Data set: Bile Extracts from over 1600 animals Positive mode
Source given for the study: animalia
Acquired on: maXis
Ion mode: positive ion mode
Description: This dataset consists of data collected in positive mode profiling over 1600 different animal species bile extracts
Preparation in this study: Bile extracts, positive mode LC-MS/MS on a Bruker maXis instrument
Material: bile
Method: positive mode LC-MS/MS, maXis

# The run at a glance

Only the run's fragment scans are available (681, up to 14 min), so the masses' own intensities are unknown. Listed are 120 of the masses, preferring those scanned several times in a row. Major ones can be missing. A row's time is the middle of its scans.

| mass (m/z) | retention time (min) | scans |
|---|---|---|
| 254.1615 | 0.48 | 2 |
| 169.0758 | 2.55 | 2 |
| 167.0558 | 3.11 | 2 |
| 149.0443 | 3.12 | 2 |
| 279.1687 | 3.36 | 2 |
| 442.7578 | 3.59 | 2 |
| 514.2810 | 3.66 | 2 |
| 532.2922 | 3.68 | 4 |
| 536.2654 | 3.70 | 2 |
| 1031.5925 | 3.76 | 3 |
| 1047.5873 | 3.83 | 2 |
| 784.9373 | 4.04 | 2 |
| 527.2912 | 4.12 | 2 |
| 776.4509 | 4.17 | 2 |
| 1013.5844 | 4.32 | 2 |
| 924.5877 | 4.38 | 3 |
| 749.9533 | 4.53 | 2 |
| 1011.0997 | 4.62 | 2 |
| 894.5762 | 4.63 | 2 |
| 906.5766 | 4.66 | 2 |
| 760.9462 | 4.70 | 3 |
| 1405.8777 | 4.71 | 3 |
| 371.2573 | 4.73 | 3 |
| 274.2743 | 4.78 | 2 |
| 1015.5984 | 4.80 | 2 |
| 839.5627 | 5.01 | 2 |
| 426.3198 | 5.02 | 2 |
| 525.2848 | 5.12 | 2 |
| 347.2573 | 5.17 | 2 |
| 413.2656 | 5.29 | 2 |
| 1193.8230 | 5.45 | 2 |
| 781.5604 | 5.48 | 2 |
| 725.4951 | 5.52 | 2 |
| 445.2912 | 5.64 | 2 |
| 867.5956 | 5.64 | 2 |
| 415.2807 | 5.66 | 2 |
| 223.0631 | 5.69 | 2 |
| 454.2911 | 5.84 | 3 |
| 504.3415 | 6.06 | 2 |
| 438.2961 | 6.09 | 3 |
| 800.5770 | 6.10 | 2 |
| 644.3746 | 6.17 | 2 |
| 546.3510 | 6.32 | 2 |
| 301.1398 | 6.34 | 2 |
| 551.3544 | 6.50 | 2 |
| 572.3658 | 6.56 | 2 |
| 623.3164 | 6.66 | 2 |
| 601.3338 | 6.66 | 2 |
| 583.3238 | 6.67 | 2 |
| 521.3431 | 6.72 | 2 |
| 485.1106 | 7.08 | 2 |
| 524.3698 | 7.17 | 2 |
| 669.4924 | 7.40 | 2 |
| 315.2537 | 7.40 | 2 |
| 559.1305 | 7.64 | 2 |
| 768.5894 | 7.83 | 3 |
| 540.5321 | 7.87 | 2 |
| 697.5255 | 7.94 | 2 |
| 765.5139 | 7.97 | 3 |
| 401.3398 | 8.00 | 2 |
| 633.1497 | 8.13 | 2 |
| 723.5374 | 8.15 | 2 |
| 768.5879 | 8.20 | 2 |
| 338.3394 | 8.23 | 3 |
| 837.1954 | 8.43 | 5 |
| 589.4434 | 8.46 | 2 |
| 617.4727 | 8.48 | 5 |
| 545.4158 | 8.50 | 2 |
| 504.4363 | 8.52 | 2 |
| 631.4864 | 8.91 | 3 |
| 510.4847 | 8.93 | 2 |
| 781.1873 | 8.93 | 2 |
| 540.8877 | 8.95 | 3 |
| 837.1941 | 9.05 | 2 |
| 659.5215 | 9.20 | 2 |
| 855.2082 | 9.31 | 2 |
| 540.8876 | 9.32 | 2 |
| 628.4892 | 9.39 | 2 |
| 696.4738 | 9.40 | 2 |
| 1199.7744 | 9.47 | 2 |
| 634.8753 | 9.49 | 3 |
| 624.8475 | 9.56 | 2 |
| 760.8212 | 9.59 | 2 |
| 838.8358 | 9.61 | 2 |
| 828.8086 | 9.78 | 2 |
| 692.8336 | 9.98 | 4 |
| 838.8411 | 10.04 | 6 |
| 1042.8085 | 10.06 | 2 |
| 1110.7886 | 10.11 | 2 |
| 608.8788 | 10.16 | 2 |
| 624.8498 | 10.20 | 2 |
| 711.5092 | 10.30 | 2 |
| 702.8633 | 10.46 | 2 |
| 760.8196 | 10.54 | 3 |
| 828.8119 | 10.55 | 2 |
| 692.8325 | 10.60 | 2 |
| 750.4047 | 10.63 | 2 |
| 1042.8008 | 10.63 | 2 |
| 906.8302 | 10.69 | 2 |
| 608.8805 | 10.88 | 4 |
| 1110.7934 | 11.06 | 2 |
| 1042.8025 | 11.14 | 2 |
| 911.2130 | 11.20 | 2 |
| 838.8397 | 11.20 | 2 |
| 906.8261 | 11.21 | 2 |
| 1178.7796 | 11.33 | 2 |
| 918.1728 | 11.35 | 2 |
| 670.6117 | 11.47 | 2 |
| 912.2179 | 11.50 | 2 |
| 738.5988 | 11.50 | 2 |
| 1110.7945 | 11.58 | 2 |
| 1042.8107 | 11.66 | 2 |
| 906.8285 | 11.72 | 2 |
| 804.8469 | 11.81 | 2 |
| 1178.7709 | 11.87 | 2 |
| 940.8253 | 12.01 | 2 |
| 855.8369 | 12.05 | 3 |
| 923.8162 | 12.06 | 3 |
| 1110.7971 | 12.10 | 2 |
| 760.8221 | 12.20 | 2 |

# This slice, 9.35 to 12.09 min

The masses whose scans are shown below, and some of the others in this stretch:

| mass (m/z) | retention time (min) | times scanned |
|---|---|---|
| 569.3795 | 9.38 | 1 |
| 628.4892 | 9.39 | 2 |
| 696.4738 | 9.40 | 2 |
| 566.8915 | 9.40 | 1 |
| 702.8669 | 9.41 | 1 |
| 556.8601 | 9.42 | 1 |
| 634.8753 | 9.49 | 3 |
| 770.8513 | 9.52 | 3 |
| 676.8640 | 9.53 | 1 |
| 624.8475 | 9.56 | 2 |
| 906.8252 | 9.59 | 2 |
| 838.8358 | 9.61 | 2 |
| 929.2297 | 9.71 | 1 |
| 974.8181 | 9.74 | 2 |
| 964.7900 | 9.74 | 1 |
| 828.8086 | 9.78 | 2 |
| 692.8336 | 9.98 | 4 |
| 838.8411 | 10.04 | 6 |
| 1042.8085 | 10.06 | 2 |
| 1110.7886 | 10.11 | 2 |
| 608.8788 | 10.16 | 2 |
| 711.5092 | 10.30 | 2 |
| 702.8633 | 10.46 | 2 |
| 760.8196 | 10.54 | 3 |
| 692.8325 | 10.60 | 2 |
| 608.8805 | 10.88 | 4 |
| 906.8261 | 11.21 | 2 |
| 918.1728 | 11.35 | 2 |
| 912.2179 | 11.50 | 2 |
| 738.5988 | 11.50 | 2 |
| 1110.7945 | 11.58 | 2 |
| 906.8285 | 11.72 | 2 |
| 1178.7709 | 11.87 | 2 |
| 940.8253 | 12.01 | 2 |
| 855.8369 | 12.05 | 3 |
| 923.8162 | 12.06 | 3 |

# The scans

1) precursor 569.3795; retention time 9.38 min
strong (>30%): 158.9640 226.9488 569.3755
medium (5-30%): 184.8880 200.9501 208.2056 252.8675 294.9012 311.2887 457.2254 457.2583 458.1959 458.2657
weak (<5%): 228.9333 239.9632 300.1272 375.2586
The ion is C33H54NaO6+. Another ion of the same compound would help confirm this. Much of the strong signal is not assigned to this ion.

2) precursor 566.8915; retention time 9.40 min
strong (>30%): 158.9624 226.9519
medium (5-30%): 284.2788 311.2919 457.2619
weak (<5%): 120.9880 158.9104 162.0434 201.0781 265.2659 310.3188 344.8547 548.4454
Reads as salt cluster ion. Confidence 0.80.

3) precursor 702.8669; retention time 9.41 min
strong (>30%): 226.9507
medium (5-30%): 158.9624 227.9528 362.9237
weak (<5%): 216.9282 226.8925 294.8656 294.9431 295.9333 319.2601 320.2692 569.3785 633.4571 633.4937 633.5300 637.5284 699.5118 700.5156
Reads as salt cluster ion. Confidence 0.64.

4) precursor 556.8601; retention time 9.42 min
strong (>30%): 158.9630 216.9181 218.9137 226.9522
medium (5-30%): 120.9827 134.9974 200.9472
Reads as inorganic or metal-containing ion. Confidence 0.80.

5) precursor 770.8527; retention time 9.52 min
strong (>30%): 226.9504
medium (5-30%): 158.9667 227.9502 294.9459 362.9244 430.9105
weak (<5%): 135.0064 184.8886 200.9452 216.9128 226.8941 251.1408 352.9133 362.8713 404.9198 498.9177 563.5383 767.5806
Reads as salt cluster ion. A better scan would help confirm this. Confidence 0.88.

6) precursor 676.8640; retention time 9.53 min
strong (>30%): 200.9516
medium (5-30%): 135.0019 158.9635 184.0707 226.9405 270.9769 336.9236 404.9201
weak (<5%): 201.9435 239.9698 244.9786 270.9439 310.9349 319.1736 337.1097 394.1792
Reads as inorganic or metal-containing ion. Confidence 0.80.

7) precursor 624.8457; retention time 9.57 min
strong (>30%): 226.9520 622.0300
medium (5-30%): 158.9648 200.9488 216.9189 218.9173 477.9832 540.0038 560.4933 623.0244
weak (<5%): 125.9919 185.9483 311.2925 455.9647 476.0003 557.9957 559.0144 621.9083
Reads as inorganic or metal-containing ion. A better scan would help confirm this. Confidence 0.78.

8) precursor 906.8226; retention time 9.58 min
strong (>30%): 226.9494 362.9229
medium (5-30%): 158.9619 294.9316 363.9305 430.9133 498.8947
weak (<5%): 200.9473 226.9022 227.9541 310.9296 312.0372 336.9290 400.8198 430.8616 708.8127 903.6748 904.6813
Reads as salt cluster ion. A better scan would help confirm this. Confidence 0.88.

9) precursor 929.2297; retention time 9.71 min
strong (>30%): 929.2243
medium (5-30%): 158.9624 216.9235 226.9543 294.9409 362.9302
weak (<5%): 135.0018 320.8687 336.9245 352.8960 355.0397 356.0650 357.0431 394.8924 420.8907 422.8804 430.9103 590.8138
Reads as siloxane background ion. A better scan would help confirm this. Confidence 0.93.

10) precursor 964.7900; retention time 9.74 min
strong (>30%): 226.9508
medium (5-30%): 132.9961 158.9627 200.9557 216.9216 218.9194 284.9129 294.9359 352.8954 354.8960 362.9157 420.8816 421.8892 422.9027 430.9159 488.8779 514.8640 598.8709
Reads as salt cluster ion (C13H13O26ClNa15+). A better scan would help confirm this. Confidence 0.65.

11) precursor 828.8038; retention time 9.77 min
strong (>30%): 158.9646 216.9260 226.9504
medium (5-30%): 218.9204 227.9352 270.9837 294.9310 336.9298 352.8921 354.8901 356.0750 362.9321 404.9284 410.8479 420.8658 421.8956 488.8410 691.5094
Reads as salt cluster ion (C11H11O22ClNa13+). A better scan would help confirm this. Confidence 0.50.

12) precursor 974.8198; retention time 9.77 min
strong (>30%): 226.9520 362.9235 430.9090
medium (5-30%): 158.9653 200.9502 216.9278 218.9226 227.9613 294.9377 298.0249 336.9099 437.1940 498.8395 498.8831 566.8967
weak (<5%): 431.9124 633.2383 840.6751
Ion formula probably C63H108NO6+. A better scan would help confirm this. Much of the strong signal is not assigned to this ion.

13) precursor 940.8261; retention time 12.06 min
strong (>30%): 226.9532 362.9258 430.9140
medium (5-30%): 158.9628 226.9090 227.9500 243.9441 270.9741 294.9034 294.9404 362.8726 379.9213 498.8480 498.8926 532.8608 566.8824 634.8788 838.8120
Ion formula probably C60H110NO6+. Much of the strong signal is not assigned to this ion.

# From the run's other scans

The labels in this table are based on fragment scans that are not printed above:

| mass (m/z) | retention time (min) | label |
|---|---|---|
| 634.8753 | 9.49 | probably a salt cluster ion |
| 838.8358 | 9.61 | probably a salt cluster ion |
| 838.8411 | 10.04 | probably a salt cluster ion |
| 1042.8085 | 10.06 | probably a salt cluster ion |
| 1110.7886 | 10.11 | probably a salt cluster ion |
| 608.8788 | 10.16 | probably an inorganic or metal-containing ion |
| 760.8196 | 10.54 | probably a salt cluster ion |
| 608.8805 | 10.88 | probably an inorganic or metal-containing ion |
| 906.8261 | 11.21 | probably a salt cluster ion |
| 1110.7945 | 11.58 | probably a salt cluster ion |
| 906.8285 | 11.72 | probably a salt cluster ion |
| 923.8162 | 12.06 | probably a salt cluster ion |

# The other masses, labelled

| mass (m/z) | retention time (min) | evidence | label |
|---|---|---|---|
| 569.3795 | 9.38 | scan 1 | probably C33H54NaO6+ (the spectrum may be mixed) |
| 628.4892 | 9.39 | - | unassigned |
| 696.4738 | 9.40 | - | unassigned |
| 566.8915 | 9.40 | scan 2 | probably a salt cluster ion |
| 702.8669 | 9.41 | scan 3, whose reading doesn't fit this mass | unassigned |
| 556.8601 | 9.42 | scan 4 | probably an inorganic or metal-containing ion |
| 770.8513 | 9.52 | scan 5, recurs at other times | probably a salt cluster ion (perhaps background, or a peak's tail) |
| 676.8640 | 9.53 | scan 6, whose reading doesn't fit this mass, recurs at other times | unassigned (perhaps background, or a peak's tail) |
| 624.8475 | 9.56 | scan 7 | probably an inorganic or metal-containing ion |
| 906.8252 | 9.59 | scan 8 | probably a salt cluster ion |
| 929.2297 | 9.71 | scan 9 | probably a siloxane background ion |
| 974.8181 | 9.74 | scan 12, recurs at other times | tentatively C63H108NO6+ (the spectrum may be mixed) (perhaps background, or a peak's tail) |
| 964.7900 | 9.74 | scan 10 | probably a salt cluster ion |
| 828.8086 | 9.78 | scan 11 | probably a salt cluster ion |
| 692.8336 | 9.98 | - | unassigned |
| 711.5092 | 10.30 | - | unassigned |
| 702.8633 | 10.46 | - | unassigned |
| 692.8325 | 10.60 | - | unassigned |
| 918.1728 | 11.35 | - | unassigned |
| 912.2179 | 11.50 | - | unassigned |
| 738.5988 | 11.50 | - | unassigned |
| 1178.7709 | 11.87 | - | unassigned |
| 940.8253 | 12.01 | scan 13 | tentatively C60H110NO6+ (the spectrum may be mixed) |
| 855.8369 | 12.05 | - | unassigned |